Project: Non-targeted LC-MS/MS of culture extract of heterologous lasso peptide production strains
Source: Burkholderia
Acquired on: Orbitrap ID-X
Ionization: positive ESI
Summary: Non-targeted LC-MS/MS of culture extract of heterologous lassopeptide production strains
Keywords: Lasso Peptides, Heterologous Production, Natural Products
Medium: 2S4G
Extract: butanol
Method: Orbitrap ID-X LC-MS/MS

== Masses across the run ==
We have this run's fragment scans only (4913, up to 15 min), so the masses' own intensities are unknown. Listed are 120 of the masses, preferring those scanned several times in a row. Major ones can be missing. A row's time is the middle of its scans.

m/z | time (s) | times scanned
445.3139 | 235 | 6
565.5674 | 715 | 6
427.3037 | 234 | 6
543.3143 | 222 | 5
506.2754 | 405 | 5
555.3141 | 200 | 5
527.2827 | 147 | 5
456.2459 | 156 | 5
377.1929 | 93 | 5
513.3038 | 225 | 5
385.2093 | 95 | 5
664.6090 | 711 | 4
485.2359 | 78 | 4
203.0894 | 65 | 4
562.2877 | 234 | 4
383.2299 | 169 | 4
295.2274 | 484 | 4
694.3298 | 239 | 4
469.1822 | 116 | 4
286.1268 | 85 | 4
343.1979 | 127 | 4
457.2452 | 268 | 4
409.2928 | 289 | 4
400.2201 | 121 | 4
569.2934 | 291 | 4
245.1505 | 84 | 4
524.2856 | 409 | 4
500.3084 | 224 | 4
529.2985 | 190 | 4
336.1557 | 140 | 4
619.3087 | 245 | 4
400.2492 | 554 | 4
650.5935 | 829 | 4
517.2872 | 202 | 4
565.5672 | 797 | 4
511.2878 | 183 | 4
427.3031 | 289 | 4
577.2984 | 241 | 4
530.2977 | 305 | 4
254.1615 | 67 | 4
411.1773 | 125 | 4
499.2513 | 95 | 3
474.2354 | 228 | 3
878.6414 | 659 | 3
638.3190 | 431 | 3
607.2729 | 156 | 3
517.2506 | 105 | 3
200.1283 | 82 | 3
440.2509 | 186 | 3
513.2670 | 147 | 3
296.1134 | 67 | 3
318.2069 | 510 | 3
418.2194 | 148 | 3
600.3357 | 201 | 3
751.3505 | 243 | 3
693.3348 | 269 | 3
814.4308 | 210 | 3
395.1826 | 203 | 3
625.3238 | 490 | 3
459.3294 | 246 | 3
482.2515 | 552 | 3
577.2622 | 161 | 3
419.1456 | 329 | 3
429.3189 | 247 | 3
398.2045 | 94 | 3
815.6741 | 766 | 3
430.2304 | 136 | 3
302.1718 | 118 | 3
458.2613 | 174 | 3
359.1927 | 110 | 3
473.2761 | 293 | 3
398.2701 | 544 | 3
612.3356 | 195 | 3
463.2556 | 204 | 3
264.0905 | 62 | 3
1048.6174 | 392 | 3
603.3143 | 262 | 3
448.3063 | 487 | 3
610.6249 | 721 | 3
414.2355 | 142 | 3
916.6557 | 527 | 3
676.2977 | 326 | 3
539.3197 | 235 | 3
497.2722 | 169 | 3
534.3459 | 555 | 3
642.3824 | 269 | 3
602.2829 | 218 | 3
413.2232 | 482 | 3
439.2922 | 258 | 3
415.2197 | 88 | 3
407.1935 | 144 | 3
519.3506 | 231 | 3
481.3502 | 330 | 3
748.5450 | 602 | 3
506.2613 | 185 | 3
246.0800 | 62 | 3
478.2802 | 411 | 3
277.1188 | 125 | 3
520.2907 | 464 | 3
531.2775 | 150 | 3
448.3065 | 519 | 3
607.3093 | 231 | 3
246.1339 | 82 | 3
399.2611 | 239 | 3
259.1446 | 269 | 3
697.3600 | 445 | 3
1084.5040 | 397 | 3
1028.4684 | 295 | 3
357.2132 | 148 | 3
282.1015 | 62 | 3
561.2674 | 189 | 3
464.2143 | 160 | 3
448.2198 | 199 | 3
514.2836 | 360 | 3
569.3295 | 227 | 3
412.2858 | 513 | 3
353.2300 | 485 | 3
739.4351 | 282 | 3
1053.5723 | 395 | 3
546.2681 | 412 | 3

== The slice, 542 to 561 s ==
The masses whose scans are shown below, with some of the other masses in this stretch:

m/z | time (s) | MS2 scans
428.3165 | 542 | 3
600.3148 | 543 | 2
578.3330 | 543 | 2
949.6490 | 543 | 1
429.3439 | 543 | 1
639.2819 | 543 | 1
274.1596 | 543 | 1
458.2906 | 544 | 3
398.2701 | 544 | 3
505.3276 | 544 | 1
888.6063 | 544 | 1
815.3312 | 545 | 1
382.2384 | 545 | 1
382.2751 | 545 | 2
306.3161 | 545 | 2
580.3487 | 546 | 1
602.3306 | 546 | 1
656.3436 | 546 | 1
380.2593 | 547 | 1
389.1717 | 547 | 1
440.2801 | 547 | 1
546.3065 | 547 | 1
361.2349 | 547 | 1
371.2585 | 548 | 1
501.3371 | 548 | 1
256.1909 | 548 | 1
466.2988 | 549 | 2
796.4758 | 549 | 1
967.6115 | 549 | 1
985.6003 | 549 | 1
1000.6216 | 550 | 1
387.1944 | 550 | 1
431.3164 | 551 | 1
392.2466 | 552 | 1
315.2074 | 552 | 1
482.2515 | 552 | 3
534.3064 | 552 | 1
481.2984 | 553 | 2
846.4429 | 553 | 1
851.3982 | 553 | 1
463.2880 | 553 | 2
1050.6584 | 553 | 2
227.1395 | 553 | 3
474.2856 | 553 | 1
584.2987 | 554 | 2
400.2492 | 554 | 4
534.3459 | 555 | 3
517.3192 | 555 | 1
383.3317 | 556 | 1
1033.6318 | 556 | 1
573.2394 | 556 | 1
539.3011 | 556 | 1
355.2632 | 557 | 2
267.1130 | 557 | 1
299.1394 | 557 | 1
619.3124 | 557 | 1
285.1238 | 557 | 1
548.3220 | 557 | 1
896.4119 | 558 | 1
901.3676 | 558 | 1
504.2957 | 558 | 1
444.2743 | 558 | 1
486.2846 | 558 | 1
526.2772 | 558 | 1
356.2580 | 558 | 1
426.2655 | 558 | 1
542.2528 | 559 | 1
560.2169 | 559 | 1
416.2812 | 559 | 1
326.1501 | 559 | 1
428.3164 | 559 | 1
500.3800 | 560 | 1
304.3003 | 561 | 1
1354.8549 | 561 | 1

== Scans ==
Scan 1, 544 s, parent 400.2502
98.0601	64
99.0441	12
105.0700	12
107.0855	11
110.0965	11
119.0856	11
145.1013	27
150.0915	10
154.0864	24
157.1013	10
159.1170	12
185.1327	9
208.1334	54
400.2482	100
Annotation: Ion formula C24H34NO4+; adduct and structure open. Confidence 0.95.
Peaks: 98.0601 = C5H8NO+ | 99.0441 = C5H7O2+ | 105.0700 = C8H9+ | 107.0855 = C8H11+ | 110.0965 = C7H12N+ | 119.0856 = C9H11+ | 145.1013 = C11H13+ | 150.0915 = C9H12NO+ | 154.0864 = C8H12NO2+ | 157.1013 = C12H13+ | 159.1170 = C12H15+ | 185.1327 = C14H17+ | 208.1334 = C12H18NO2+ | 400.2482 = C24H34NO4+ (precursor)
Possible structures for C24H35NO5 [M+H-H2O]+ (probability): CC(C=CC1CC(C)=CC(=O)O1)=CCC1OC(C)C(NC(=O)C=CC(C)O)CC1C (in silico): 0.13 | CC(C=C=C1CC2(CCO1)CO2)=CCC1OC(C)C(NC(=O)C=CC(C)O)CC1C: 0.07 | not listed: 0.80

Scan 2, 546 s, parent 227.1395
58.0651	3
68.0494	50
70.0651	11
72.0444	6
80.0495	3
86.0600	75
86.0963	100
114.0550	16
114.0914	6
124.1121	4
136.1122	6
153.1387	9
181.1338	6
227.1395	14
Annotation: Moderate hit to cyclo(L-Leu-L-4-Hyp), CC(C)CC1NC(=O)C2CC(O)CN2C1=O; C11H18N2O3 as [M+H]+. The formula is firmer than the structure. Belongs to Organic acids and derivatives > Carboxylic acids and derivatives.
Peaks: 58.0651 = C3H8N+ | 68.0494 = C4H6N+ | 70.0651 = C4H8N+ | 72.0444 = C3H6NO+ | 80.0495 = C5H6N+ | 86.0600 = C4H8NO+ | 86.0963 = C5H12N+ | 114.0550 = C5H8NO2+ | 114.0914 = C6H12NO+ | 124.1121 = C8H14N+ | 136.1122 = C9H14N+ | 153.1387 = C9H17N2+ | 181.1338 = C10H17N2O+ | 227.1395 = C11H19N2O3+ (precursor)

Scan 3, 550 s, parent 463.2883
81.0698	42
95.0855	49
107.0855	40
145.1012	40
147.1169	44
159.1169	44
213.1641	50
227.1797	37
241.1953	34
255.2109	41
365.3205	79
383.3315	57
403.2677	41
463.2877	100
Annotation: C27H43O4S+; most likely C27H46O6S as [M+H-2H2O]+. No structure assigned. Confidence 0.90. Likely class: Steroids and steroid derivatives.
Peaks: 81.0698 = C6H9+ | 95.0855 = C7H11+ | 107.0855 = C8H11+ | 145.1012 = C11H13+ | 147.1169 = C11H15+ | 159.1169 = C12H15+ | 213.1641 = C16H21+ | 227.1797 = C17H23+ | 241.1953 = C18H25+ | 255.2109 = C19H27+ | 365.3205 = C27H41+ | 383.3315 = C27H43O+ | 403.2677 = C25H39O2S+ | 463.2877 = C27H43O4S+ (precursor)

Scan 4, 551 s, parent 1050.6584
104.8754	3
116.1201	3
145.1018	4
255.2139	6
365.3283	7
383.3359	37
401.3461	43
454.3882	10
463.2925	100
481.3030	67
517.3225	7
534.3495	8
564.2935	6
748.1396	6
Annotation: C54H100NO14S2+; most likely C27H48O7S as [2M+NH4]+. No structure assigned. Confidence 0.92. Likely class: Steroids and steroid derivatives. This ion alone may not settle the call.
Peaks: 255.2139 = C16H31S+ | 383.3359 = C24H47OS+ | 401.3461 = C24H49O2S+ | 454.3882 = C27H52NO4+ | 463.2925 = C24H47O4S2+ | 481.3030 = C24H49O5S2+ | 517.3225 = C23H49O12+

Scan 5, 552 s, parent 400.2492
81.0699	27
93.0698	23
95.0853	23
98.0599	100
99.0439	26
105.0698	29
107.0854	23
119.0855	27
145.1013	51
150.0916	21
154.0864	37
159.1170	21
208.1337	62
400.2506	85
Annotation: Ion formula C24H34NO4+; adduct and structure open. Confidence 0.95.
Peaks: 81.0699 = C6H9+ | 93.0698 = C7H9+ | 95.0853 = C7H11+ | 98.0599 = C5H8NO+ | 99.0439 = C5H7O2+ | 105.0698 = C8H9+ | 107.0854 = C8H11+ | 119.0855 = C9H11+ | 145.1013 = C11H13+ | 150.0916 = C9H12NO+ | 154.0864 = C8H12NO2+ | 159.1170 = C12H15+ | 208.1337 = C12H18NO2+ | 400.2506 = C24H34NO4+ (precursor)
Possible structures for C24H35NO5 [M+H-H2O]+ (probability): CC(C=CC1CC(C)=CC(=O)O1)=CCC1OC(C)C(NC(=O)C=CC(C)O)CC1C (in silico): 0.13 | CC(C=C=C1CC2(CCO1)CO2)=CCC1OC(C)C(NC(=O)C=CC(C)O)CC1C: 0.07 | not listed: 0.80

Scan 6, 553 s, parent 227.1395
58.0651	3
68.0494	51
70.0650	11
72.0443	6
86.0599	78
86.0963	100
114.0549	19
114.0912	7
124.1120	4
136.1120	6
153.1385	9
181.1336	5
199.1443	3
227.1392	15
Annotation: Putatively cyclo(L-Leu-L-4-Hyp) (C11H18N2O3, [M+H]+): N1C(=O)C2CC(O)CN2C(=O)C1CC(C)C Isomers are not excluded. (Carboxylic acids and derivatives).
Peaks: 58.0651 = C3H8N+ | 68.0494 = C4H6N+ | 70.0650 = C4H8N+ | 72.0443 = C3H6NO+ | 86.0599 = C4H8NO+ | 86.0963 = C5H12N+ | 114.0549 = C5H8NO2+ | 114.0912 = C6H12NO+ | 124.1120 = C8H14N+ | 136.1120 = C9H14N+ | 153.1385 = C9H17N2+ | 181.1336 = C10H17N2O+ | 199.1443 = C10H19N2O2+ | 227.1392 = C11H19N2O3+ (precursor)

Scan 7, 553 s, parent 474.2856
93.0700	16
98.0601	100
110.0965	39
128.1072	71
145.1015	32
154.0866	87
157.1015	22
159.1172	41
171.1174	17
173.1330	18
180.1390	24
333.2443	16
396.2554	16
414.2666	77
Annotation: Tentatively CC(=O)OC(C)C=CC(=O)NC1CC(C)C(CC=C(C)C=CC2OC(C)CC3(CO3)C2O)OC1C or a related isomer (C27H41NO7, [M+H-H2O]+). Confidence 0.51.
Peaks: 93.0700 = C7H9+ | 98.0601 = C5H8NO+ | 110.0965 = C7H12N+ | 128.1072 = C7H14NO+ | 145.1015 = C11H13+ | 154.0866 = C8H12NO2+ | 157.1015 = C12H13+ | 159.1172 = C12H15+ | 171.1174 = C13H15+ | 173.1330 = C13H17+ | 180.1390 = C11H18NO+ | 333.2443 = C24H31N+•
Possible structures (probability): CC(=O)OC(C)C=CC(=O)NC1CC(C)C(CC=C(C)C=CC2OC(C)CC3(CO3)C2O)OC1C as [M+H-H2O]+: 0.11 | CC(=O)OC(C)C=CC(=O)NC1CC(C)C(CC=C(C)C=CC2CC3(CO3)CC(C)(O)O2)OC1C as [M+H-H2O]+: 0.04 | CC(=O)OC(C)C=CC(=O)NC1CC(C)C(CC=C(C)C=CC2CC3(C=C(C)O2)CO3)OC1C as [M+H]+ (in silico): 0.03 | not listed: 0.82

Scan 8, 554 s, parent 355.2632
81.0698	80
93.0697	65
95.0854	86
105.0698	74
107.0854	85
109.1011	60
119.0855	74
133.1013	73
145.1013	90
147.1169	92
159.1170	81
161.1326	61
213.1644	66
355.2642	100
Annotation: Ion formula C24H35O2+; adduct and structure open. Confidence 1.00. Likely class: Steroids and steroid derivatives.
Peaks: 81.0698 = C6H9+ | 93.0697 = C7H9+ | 95.0854 = C7H11+ | 105.0698 = C8H9+ | 107.0854 = C8H11+ | 109.1011 = C8H13+ | 119.0855 = C9H11+ | 133.1013 = C10H13+ | 145.1013 = C11H13+ | 147.1169 = C11H15+ | 159.1170 = C12H15+ | 161.1326 = C12H17+ | 213.1644 = C16H21+ | 355.2642 = C24H35O2+ (precursor)

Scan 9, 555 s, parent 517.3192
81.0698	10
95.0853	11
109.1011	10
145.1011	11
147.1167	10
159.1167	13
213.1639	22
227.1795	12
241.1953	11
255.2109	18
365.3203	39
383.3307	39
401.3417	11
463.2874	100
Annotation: Comes out with scan 4, and the two masses fit one molecule, C27H48O7S, as [2M+NH4]+ there and [M+H]+ here. The ion is then C27H49O7S+.
Peaks: 95.0853 = C7H11+ | 109.1011 = C8H13+ | 145.1011 = C11H13+ | 147.1167 = C11H15+ | 159.1167 = C12H15+ | 213.1639 = C16H21+ | 227.1795 = C17H23+ | 241.1953 = C18H25+ | 255.2109 = C19H27+ | 463.2874 = C27H43O4S+

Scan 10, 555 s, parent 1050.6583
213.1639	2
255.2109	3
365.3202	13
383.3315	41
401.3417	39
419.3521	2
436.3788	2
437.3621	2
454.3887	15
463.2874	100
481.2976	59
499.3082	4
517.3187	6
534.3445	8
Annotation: C54H100NO14S2+; most likely C27H48O7S as [2M+NH4]+. No structure assigned. Confidence 0.82. Likely class: Steroids and steroid derivatives. This ion alone may not settle the call.
Peaks: 365.3202 = C27H41+ | 383.3315 = C27H43O+ | 401.3417 = C27H45O2+ | 454.3887 = C27H52NO4+ | 463.2874 = C27H43O4S+

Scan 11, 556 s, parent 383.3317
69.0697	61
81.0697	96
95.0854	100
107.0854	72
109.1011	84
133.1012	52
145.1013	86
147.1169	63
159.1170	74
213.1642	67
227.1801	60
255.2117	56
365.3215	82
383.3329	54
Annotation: Ion formula C27H43O+; adduct and structure open. Confidence 0.99. Likely class: Steroids and steroid derivatives.
Peaks: 69.0697 = C5H9+ | 81.0697 = C6H9+ | 95.0854 = C7H11+ | 107.0854 = C8H11+ | 109.1011 = C8H13+ | 133.1012 = C10H13+ | 145.1013 = C11H13+ | 147.1169 = C11H15+ | 159.1170 = C12H15+ | 213.1642 = C16H21+ | 227.1801 = C17H23+ | 255.2117 = C19H27+ | 365.3215 = C27H41+ | 383.3329 = C27H43O+ (precursor)

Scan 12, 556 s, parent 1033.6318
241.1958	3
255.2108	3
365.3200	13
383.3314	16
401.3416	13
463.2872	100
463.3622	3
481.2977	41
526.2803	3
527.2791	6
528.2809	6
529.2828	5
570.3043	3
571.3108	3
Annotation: Elutes with scan 4, and the two masses fit one molecule, C27H48O7S, as [2M+NH4]+ there and [2M+H]+ here. So this ion is probably C54H97O14S2+.
Peaks: 365.3200 = C27H41+ | 383.3314 = C27H43O+ | 401.3416 = C27H45O2+ | 463.2872 = C27H43O4S+

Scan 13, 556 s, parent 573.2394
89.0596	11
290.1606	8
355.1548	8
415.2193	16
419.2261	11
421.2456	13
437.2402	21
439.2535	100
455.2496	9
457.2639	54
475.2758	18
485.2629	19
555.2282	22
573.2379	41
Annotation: Losses from the precursor: H2O to 555.2282. Small ions: 89.0596 C4H9O2+.

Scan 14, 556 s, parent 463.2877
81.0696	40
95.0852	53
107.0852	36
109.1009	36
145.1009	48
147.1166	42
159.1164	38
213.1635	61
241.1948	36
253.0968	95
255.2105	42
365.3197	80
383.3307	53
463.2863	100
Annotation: C27H43O4S+; most likely C27H46O6S as [M+H-2H2O]+. No structure assigned. Confidence 0.89. Likely class: Steroids and steroid derivatives.
Peaks: 81.0696 = C6H9+ | 95.0852 = C7H11+ | 107.0852 = C8H11+ | 109.1009 = C8H13+ | 145.1009 = C11H13+ | 147.1166 = C11H15+ | 159.1164 = C12H15+ | 213.1635 = C16H21+ | 241.1948 = C18H25+ | 255.2105 = C19H27+ | 365.3197 = C27H41+ | 383.3307 = C27H43O+ | 463.2863 = C27H43O4S+ (precursor)

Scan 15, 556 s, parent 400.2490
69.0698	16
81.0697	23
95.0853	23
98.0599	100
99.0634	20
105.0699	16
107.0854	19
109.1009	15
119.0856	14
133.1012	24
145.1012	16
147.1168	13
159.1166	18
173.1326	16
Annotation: Tentative composition C24H34NO4+. Confidence 0.55.
Peaks: 69.0698 = C5H9+ | 81.0697 = C6H9+ | 95.0853 = C7H11+ | 98.0599 = C5H8NO+ | 105.0699 = C8H9+ | 107.0854 = C8H11+ | 109.1009 = C8H13+ | 119.0856 = C9H11+ | 133.1012 = C10H13+ | 145.1012 = C11H13+ | 147.1168 = C11H15+ | 159.1166 = C12H15+ | 173.1326 = C13H17+

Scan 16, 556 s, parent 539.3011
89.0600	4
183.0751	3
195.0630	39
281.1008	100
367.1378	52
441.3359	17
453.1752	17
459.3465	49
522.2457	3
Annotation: C27H48NaO7S+; most likely C27H48O7S as [M+Na]+. No structure assigned. Confidence 0.83. Likely class: Steroids and steroid derivatives. This ion alone may not settle the call.
Peaks: 195.0630 = C8H12NaO4+ | 281.1008 = C12H18NaO6+ | 441.3359 = C27H46NaO3+ | 459.3465 = C27H48NaO4+

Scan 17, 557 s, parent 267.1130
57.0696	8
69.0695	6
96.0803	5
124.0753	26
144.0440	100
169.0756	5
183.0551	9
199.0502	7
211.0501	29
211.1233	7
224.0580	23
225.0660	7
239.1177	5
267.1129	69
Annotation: Ion formula C16H15N2O2+; adduct and structure open. Confidence 1.00.
Peaks: 57.0696 = C4H9+ | 69.0695 = C5H9+ | 96.0803 = C6H10N+ | 124.0753 = C7H10NO+ | 144.0440 = C9H6NO+ | 169.0756 = C11H9N2+ | 183.0551 = C11H7N2O+ | 199.0502 = C11H7N2O2+ | 211.0501 = C12H7N2O2+ | 211.1233 = C14H15N2+ | 224.0580 = C13H8N2O2+• | 225.0660 = C13H9N2O2+ | 239.1177 = C15H15N2O+ | 267.1129 = C16H15N2O2+ (precursor)

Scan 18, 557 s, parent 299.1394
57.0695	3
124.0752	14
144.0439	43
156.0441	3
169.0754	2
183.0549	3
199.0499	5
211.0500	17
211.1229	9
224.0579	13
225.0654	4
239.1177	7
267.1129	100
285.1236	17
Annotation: Tentatively COC(=O)c1nc(CC(C)C)oc1-c1c[nH]c2ccccc12 (C17H18N2O3, [M+H]+). Confidence 0.59. Likely class: Indoles and derivatives.
Peaks: 124.0752 = C7H10NO+ | 144.0439 = C9H6NO+ | 199.0499 = C11H7N2O2+ | 211.0500 = C12H7N2O2+ | 211.1229 = C14H15N2+ | 224.0579 = C13H8N2O2+• | 225.0654 = C13H9N2O2+ | 239.1177 = C15H15N2O+ | 267.1129 = C16H15N2O2+ | 285.1236 = C16H17N2O3+
Possible structures for C17H18N2O3 [M+H]+ (probability): COC(=O)c1nc(CC(C)C)oc1-c1c[nH]c2ccccc12: 0.59 | not listed: 0.41

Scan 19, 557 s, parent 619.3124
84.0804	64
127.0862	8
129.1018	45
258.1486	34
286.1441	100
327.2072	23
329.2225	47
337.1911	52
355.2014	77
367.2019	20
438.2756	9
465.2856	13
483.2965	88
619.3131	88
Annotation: Formula candidates: C34H43N4O7+, score 0.09. Small ions: 84.0804 C5H10N+. Commonly read as 84.0804 (lysine or pipecolate immonium), though other structures fit.

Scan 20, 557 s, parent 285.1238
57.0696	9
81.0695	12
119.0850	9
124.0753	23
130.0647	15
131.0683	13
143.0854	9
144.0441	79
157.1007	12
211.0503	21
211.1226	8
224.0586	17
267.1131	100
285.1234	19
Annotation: Ion formula C16H17N2O3+; adduct and structure open. Confidence 1.00.
Peaks: 57.0696 = C4H9+ | 81.0695 = C6H9+ | 119.0850 = C9H11+ | 124.0753 = C7H10NO+ | 130.0647 = C9H8N+ | 143.0854 = C11H11+ | 144.0441 = C9H6NO+ | 157.1007 = C12H13+ | 211.0503 = C12H7N2O2+ | 211.1226 = C14H15N2+ | 224.0586 = C13H8N2O2+• | 267.1131 = C16H15N2O2+ | 285.1234 = C16H17N2O3+ (precursor)

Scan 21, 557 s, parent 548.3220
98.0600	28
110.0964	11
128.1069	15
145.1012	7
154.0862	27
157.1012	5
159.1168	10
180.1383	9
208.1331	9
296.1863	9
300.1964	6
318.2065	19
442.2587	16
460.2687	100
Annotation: C30H46NO8+; most likely C30H45NO8 as [M+H]+. No structure assigned. Confidence 0.76.
Peaks: 98.0600 = C5H8NO+ | 110.0964 = C7H12N+ | 128.1069 = C7H14NO+ | 145.1012 = C11H13+ | 154.0862 = C8H12NO2+ | 157.1012 = C12H13+ | 159.1168 = C12H15+ | 180.1383 = C11H18NO+ | 208.1331 = C12H18NO2+ | 296.1863 = C16H26NO4+ | 300.1964 = C19H26NO2+ | 318.2065 = C19H28NO3+ | 442.2587 = C26H36NO5+ | 460.2687 = C26H38NO6+
Possible structures (probability): Spliceostatin I, CCOCC1(O)CC(C=CC(C)=CCC2OC(C)C(NC(=O)C=CC(C)OC(C)=O)CC2C)OC(CC(=O)O)C1 as [M+H-H2O]+: 0.07 | CC(C=CC1CC2(CO2)CC(CC(=O)O)O1)=CCC1OC(C)C(NC(=O)C=CC(C)OC(=O)C(C)C)CC1C as [M+H]+ (in silico): 0.04 | not listed: 0.89

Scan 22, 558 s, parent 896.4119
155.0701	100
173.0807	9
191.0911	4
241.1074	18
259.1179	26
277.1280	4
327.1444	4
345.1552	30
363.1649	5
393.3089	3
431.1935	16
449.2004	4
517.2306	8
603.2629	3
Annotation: Tentatively CC(O)CC(=O)OC(C)CC(=O)OC(C)CC(=O)OC(C)CC(=O)OC(C)CC(=O)OC(C)CC(=O)OC(C)CC(=O)OC(C)CC(=O)OC(C)CC(=O)OC(C)CC(=O)O (C40H62O21, [M+NH4]+). Confidence 0.70. Likely class: Carboxylic acids and derivatives.
Peaks: 155.0701 = C8H11O3+ | 173.0807 = C8H13O4+ | 191.0911 = C8H15O5+ | 241.1074 = C12H17O5+ | 259.1179 = C12H19O6+ | 277.1280 = C12H21O7+ | 327.1444 = C16H23O7+ | 345.1552 = C16H25O8+ | 363.1649 = C16H27O9+ | 431.1935 = C23H29NO7+•
Possible structures for C40H62O21 [M+NH4]+ (probability): CC(O)CC(=O)OC(C)CC(=O)OC(C)CC(=O)OC(C)CC(=O)OC(C)CC(=O)OC(C)CC(=O)OC(C)CC(=O)OC(C)CC(=O)OC(C)CC(=O)OC(C)CC(=O)O: 0.70 | not listed: 0.30

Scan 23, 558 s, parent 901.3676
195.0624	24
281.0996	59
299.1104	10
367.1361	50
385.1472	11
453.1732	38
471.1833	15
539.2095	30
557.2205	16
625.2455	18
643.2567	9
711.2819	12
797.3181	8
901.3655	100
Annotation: Comes out with scan 22, and together they fit one molecule, C40H62O21, as [M+NH4]+ there and [M+Na]+ here. [M+Na]+ of C40H62O21, probably CC(O)CC(=O)OC(C)CC(=O)OC(C)CC(=O)OC(C)CC(=O)OC(C)CC(=O)OC(C)CC(=O)OC(C)CC(=O)OC(C)CC(=O)OC(C)CC(=O)OC(C)CC(=O)O. Confidence 0.76. Likely class: Carboxylic acids and derivatives.
Peaks: 195.0624 = C8H12NaO4+ | 281.0996 = C12H18NaO6+ | 299.1104 = C12H20NaO7+ | 367.1361 = C16H24NaO8+ | 385.1472 = C16H26NaO9+ | 453.1732 = C20H30NaO10+ | 471.1833 = C20H32NaO11+ | 539.2095 = C24H36NaO12+ | 557.2205 = C24H38NaO13+ | 625.2455 = C28H42NaO14+ | 643.2567 = C28H44NaO15+ | 711.2819 = C32H48NaO16+ | 797.3181 = C36H54NaO18+ | 901.3655 = C40H62NaO21+ (precursor)
Possible structures for C40H62O21 [M+Na]+ (probability): CC(O)CC(=O)OC(C)CC(=O)OC(C)CC(=O)OC(C)CC(=O)OC(C)CC(=O)OC(C)CC(=O)OC(C)CC(=O)OC(C)CC(=O)OC(C)CC(=O)OC(C)CC(=O)O: 0.76 | not listed: 0.24

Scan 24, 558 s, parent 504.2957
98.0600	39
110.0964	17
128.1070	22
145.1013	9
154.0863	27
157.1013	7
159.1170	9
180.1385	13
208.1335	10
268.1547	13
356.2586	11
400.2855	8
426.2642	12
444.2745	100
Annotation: C28H42NO7+; most likely C28H41NO7 as [M+H]+. No structure assigned. Confidence 0.75.
Peaks: 98.0600 = C5H8NO+ | 110.0964 = C7H12N+ | 128.1070 = C7H14NO+ | 145.1013 = C11H13+ | 154.0863 = C8H12NO2+ | 157.1013 = C12H13+ | 159.1170 = C12H15+ | 180.1385 = C11H18NO+ | 208.1335 = C12H18NO2+ | 268.1547 = C14H22NO4+ | 356.2586 = C23H34NO2+ | 400.2855 = C25H38NO3+ | 426.2642 = C26H36NO4+ | 444.2745 = C26H38NO5+
Possible structures (probability): CC(=O)OC(C)C=CC(=O)NC1CC(C)C(CC=C(C)C=CC2OC3(CC3)CC3(CO3)C2O)OC1C as [M+H]+: 0.18 | Spliceostatin B, C=C1CC(C=CC(C)=CCC2OC(C)C(NC(=O)C=CC(C)OC(C)=O)CC2C)OC(CC(=O)O)C1 as [M+H]+: 0.09 | COC1(C)CC2(CO2)C(O)C(C=CC(C)=CCC2OC(C)C(NC(=O)C=CC(C)OC(C)=O)CC2C)O1 as [M+H-H2O]+: 0.03 | not listed: 0.70

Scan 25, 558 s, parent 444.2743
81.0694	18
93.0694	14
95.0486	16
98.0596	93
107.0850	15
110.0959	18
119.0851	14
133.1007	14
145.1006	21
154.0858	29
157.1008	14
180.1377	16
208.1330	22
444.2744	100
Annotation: Tentatively CC(=O)OC(C)C=CC(=O)NC1CC(C)C(CC=C(C)C=CC2CC3(CCO2)CO3)OC1C or a related isomer (C26H39NO6, [M+H-H2O]+). Confidence 0.51.
Peaks: 81.0694 = C6H9+ | 93.0694 = C7H9+ | 95.0486 = C6H7O+ | 98.0596 = C5H8NO+ | 107.0850 = C8H11+ | 110.0959 = C7H12N+ | 119.0851 = C9H11+ | 133.1007 = C10H13+ | 145.1006 = C11H13+ | 154.0858 = C8H12NO2+ | 157.1008 = C12H13+ | 180.1377 = C11H18NO+ | 208.1330 = C12H18NO2+ | 444.2744 = C26H38NO5+ (precursor)
Possible structures (probability): CC(=O)OC(C)C=CC(=O)NC1CC(C)C(CC=C(C)C=CC2CC3(CCO2)CO3)OC1C as [M+H-H2O]+: 0.36 | CC(=O)OC(C)C=CC(=O)NC1CC(C)C(CC=C(C)CCC2OCCC3(CO3)C2O)OC1C as [M+H-2H2O]+: 0.04 | not listed: 0.60

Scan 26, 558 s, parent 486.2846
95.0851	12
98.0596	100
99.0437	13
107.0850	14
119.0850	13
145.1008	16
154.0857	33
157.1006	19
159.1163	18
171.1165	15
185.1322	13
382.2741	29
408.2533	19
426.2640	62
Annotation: Appears at about the same time as scan 24, and together they fit one molecule, C28H41NO7, as [M+H]+ there and [M+H-H2O]+ here. Tentatively Spliceostatin B, C=C1CC(C=CC(C)=CCC2OC(C)C(NC(=O)C=CC(C)OC(C)=O)CC2C)OC(CC(=O)O)C1 or a related isomer (C28H41NO7, [M+H-H2O]+). Confidence 0.50.
Peaks: 95.0851 = C7H11+ | 98.0596 = C5H8NO+ | 99.0437 = C5H7O2+ | 107.0850 = C8H11+ | 119.0850 = C9H11+ | 145.1008 = C11H13+ | 154.0857 = C8H12NO2+ | 157.1006 = C12H13+ | 159.1163 = C12H15+ | 171.1165 = C13H15+ | 185.1322 = C14H17+ | 382.2741 = C25H36NO2+ | 408.2533 = C26H34NO3+ | 426.2640 = C26H36NO4+

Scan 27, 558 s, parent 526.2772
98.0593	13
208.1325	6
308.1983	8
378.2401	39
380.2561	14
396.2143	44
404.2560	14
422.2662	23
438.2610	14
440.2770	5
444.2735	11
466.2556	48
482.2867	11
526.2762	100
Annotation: Elutes with scan 24, and together they fit one molecule, C28H41NO7, as [M+H]+ there and [M+Na]+ here. Tentatively Spliceostatin B, C=C1CC(C=CC(C)=CCC2OC(C)C(NC(=O)C=CC(C)OC(C)=O)CC2C)OC(CC(=O)O)C1 or a related isomer (C28H41NO7, [M+Na]+). Confidence 0.50.
Peaks: 98.0593 = C5H8NO+ | 208.1325 = C12H18NO2+ | 308.1983 = C19H27NNaO+ | 378.2401 = C23H33NNaO2+ | 380.2561 = C23H35NNaO2+ | 396.2143 = C22H31NNaO4+ | 404.2560 = C25H35NNaO2+ | 422.2662 = C25H37NNaO3+ | 438.2610 = C25H37NNaO4+ | 440.2770 = C25H39NNaO4+ | 466.2556 = C26H37NNaO5+ | 482.2867 = C27H41NNaO5+ | 526.2762 = C28H41NNaO7+ (precursor)
Possible structures for C28H41NO7 [M+Na]+ (probability): Spliceostatin B, C=C1CC(C=CC(C)=CCC2OC(C)C(NC(=O)C=CC(C)OC(C)=O)CC2C)OC(CC(=O)O)C1: 0.12 | CC(=O)OC(C)C=CC(=O)NC1CC(C)C(CC=C(C)C=CC2OC3(CC3)CC3(CO3)C2O)OC1C: 0.06 | CC(=O)OC(C)C=CC(=O)NC1CC(C)C(CC=C(C)C=CC2CC3(CO3)CC(CC=O)O2)OC1C: 0.04 | not listed: 0.78

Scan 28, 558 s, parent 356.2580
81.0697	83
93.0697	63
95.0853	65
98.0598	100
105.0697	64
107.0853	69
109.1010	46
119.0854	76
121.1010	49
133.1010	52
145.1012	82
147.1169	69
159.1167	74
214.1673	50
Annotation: Formula candidates: C23H34NO2+, score 0.39. Small ions: 159.1167 C12H15+, 147.1169 C11H15+, 145.1012 C11H13+, 133.1010 C10H13+, 121.1010 C9H13+, 119.0854 C9H11+, 109.1010 C8H13+, 107.0853 C8H11+, 105.0697 C8H9+, 98.0598 C5H8NO+, 95.0853 C7H11+, 93.0697 C7H9+, 81.0697 C6H9+.

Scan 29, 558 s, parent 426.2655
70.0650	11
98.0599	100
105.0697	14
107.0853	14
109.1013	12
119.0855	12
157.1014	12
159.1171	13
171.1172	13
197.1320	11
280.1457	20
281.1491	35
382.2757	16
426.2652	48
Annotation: Tentative composition C26H36NO4+. This ion alone may not settle the call. Confidence 0.67.
Peaks: 70.0650 = C4H8N+ | 98.0599 = C5H8NO+ | 105.0697 = C8H9+ | 107.0853 = C8H11+ | 109.1013 = C8H13+ | 119.0855 = C9H11+ | 157.1014 = C12H13+ | 159.1171 = C12H15+ | 171.1172 = C13H15+ | 197.1320 = C15H17+ | 280.1457 = C19H20O2+• | 382.2757 = C25H36NO2+ | 426.2652 = C26H36NO4+ (precursor)

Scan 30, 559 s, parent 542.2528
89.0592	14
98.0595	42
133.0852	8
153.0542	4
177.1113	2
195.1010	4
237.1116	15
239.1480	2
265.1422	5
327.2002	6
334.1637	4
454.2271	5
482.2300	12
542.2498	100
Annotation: Elutes with scan 27, and the two masses fit one molecule, C28H41NO7, as [M+Na]+ there and [M+K]+ here. So this ion is probably C28H41KNO7+.
Peaks: 98.0595 = C5H8NO+ | 153.0542 = C8H9O3+ | 195.1010 = C11H15O3+ | 237.1116 = C13H17O4+ | 239.1480 = C10H23O6+ | 482.2300 = C26H37KNO5+ | 542.2498 = C28H41KNO7+ (precursor)

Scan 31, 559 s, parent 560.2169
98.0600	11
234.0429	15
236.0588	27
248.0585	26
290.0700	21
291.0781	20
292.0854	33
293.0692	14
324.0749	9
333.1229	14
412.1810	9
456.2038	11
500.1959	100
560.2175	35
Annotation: Formula candidates: C25H38NO11S+, score 0.71. Assuming C25H38NO11S+: peaks explained: 500.1959 C23H34NO9S+, 456.2038 C22H34NO7S+, 412.1810 C16H30NO11+, 324.0749 C11H18NO8S+, 293.0692 C11H17O7S+, 292.0854 C11H18NO6S+, 290.0700 C11H16NO6S+, 248.0585 C9H14NO5S+, 236.0588 C8H14NO5S+, 234.0429 C8H12NO5S+. Losses from the precursor: C2H4O2 to 500.1959.

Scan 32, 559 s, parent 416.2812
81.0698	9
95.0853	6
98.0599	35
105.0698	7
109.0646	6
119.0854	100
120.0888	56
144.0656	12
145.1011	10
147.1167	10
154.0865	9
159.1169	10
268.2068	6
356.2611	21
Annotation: Tentative composition C25H38NO4+. Confidence 0.76.
Peaks: 81.0698 = C6H9+ | 95.0853 = C7H11+ | 98.0599 = C5H8NO+ | 105.0698 = C8H9+ | 109.0646 = C7H9O+ | 119.0854 = C9H11+ | 144.0656 = C6H10NO3+ | 145.1011 = C11H13+ | 147.1167 = C11H15+ | 154.0865 = C8H12NO2+ | 159.1169 = C12H15+ | 268.2068 = C19H26N+

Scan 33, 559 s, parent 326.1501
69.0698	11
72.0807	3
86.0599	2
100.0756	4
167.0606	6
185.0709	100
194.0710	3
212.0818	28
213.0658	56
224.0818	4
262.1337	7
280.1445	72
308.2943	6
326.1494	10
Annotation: C18H20N3O3+; most likely C18H19N3O3 as [M+H]+. No structure assigned. Confidence 0.98.
Peaks: 69.0698 = C5H9+ | 167.0606 = C11H7N2+ | 185.0709 = C11H9N2O+ | 212.0818 = C12H10N3O+ | 213.0658 = C12H9N2O2+ | 262.1337 = C17H16N3+ | 280.1445 = C17H18N3O+ | 326.1494 = C18H20N3O3+ (precursor)
Possible structures for C18H19N3O3 [M+H]+ (probability): CCC(C)C(NC(=O)c1cc2c(cn1)[nH]c1ccccc12)C(=O)O: 0.05 | CC(C)CC(NC(=O)c1nccc2c1[nH]c1ccccc12)C(=O)O (in silico): 0.04 | CC(C)CC(NC(=O)c1cc2c(cn1)[nH]c1ccccc12)C(=O)O: 0.03 | not listed: 0.88

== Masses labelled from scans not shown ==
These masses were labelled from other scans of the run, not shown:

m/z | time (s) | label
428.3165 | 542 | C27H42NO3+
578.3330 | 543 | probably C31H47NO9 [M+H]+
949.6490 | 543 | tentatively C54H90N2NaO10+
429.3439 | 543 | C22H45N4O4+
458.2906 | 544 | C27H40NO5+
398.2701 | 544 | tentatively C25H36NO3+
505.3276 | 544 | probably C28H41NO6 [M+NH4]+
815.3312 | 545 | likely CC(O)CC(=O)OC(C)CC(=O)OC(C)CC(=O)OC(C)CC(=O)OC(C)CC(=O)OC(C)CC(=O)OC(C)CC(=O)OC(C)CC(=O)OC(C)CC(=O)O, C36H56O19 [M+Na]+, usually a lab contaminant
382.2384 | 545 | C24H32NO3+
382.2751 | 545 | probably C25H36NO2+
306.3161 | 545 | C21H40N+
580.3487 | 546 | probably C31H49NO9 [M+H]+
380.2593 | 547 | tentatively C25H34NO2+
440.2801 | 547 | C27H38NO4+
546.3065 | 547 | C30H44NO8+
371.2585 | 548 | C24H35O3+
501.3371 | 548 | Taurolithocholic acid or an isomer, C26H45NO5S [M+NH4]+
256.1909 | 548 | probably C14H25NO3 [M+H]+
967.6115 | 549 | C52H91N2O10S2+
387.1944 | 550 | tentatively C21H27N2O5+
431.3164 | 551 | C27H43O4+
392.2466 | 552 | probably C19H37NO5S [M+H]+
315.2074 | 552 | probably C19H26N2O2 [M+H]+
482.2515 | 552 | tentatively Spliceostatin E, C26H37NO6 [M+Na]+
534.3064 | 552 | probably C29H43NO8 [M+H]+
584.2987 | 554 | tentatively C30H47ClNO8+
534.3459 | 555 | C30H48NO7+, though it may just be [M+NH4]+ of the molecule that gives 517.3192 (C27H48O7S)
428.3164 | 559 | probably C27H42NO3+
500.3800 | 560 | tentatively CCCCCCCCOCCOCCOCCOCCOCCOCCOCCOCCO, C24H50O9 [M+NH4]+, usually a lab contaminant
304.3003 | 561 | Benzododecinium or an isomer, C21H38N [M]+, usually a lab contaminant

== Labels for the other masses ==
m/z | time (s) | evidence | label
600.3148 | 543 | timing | probably [M+Na]+ of the molecule that gives 578.3330 (C31H47NO9)
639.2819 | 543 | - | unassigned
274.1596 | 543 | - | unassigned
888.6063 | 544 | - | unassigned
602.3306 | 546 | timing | probably [M+Na]+ of the molecule that gives 580.3487 (C31H49NO9)
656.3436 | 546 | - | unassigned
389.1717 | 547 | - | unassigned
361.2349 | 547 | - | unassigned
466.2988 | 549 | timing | probably [M+H-H2O]+ of the molecule that gives 501.3371 (Taurolithocholic acid or an isomer)
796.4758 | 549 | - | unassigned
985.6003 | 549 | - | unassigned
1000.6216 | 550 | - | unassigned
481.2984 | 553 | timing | probably [M+H-2H2O]+ of the molecule that gives 517.3192 (C27H48O7S)
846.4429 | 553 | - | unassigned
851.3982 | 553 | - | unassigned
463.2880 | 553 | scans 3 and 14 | probably C27H46O6S [M+H-2H2O]+
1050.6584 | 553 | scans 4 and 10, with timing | probably [2M+NH4]+ of the molecule that gives 517.3192 (C27H48O7S)
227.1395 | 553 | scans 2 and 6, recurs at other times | putatively cyclo(L-Leu-L-4-Hyp) or an isomer, C11H18N2O3 [M+H]+ (perhaps background, or a peak's tail)
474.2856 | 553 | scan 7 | tentatively CC(=O)OC(C)C=CC(=O)NC1CC(C)C(CC=C(C)C=CC2OC(C)CC3(CO3)C2O)OC1C or an isomer, C27H41NO7 [M+H-H2O]+
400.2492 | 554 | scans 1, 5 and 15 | C24H34NO4+
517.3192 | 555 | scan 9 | probably C27H48O7S [M+H]+
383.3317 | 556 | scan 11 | C27H43O+
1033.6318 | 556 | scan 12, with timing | probably [2M+H]+ of the molecule that gives 517.3192 (C27H48O7S)
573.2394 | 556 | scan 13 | unassigned
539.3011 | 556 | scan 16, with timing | probably [M+Na]+ of the molecule that gives 517.3192 (C27H48O7S)
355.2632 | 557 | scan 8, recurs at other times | C24H35O2+ (perhaps background, or a peak's tail)
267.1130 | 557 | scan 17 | C16H15N2O2+
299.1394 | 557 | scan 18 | tentatively COC(=O)c1nc(CC(C)C)oc1-c1c[nH]c2ccccc12, C17H18N2O3 [M+H]+
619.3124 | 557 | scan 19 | unassigned
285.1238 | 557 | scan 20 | C16H17N2O3+
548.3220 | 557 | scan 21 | probably C30H45NO8 [M+H]+
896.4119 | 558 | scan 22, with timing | probably [M+NH4]+ of the molecule that gives 901.3676 (C40H62O21)
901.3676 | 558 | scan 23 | likely CC(O)CC(=O)OC(C)CC(=O)OC(C)CC(=O)OC(C)CC(=O)OC(C)CC(=O)OC(C)CC(=O)OC(C)CC(=O)OC(C)CC(=O)OC(C)CC(=O)OC(C)CC(=O)O, C40H62O21 [M+Na]+
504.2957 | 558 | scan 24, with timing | probably [M+H]+ of the molecule that gives 526.2772 (tentatively Spliceostatin B or an isomer)
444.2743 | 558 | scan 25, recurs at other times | tentatively CC(=O)OC(C)C=CC(=O)NC1CC(C)C(CC=C(C)C=CC2CC3(CCO2)CO3)OC1C or an isomer, C26H39NO6 [M+H-H2O]+ (perhaps background, or a peak's tail)
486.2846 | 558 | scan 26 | tentatively Spliceostatin B or an isomer, C28H41NO7 [M+H-H2O]+
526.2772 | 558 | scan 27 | tentatively Spliceostatin B or an isomer, C28H41NO7 [M+Na]+
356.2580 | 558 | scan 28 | unassigned
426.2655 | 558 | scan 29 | tentatively C26H36NO4+
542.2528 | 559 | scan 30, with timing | probably [M+K]+ of the molecule that gives 526.2772 (tentatively Spliceostatin B or an isomer)
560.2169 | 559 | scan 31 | unassigned
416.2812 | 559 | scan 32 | tentatively C25H38NO4+
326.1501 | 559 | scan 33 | probably C18H19N3O3 [M+H]+
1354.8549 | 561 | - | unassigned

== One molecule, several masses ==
- At 543 s, 2 masses probably come from one molecule, C31H47NO9: 578.3330 [M+H]+ and 600.3148 [M+Na]+.
- At 546 s, 2 masses probably come from one molecule, C31H49NO9: 580.3487 [M+H]+ and 602.3306 [M+Na]+.
- At 548 s, 2 masses probably come from one molecule, Taurolithocholic acid or an isomer (C26H45NO5S): 501.3371 [M+NH4]+ and 466.2988 [M+H-H2O]+.
- At 555 s, 5 masses probably come from one molecule, C27H48O7S: 517.3192 [M+H]+, 539.3011 [M+Na]+, 481.2984 [M+H-2H2O]+, 1033.6318 [2M+H]+ and 1050.6584 [2M+NH4]+.
- At 558 s, 2 masses probably come from one molecule, likely CC(O)CC(=O)OC(C)CC(=O)OC(C)CC(=O)OC(C)CC(=O)OC(C)CC(=O)OC(C)CC(=O)OC(C)CC(=O)OC(C)CC(=O)OC(C)CC(=O)OC(C)CC(=O)O (C40H62O21): 901.3676 [M+Na]+ and 896.4119 [M+NH4]+.
- At 558 s, 3 masses probably come from one molecule, tentatively Spliceostatin B or an isomer (C28H41NO7): 526.2772 [M+Na]+, 504.2957 [M+H]+ and 542.2528 [M+K]+.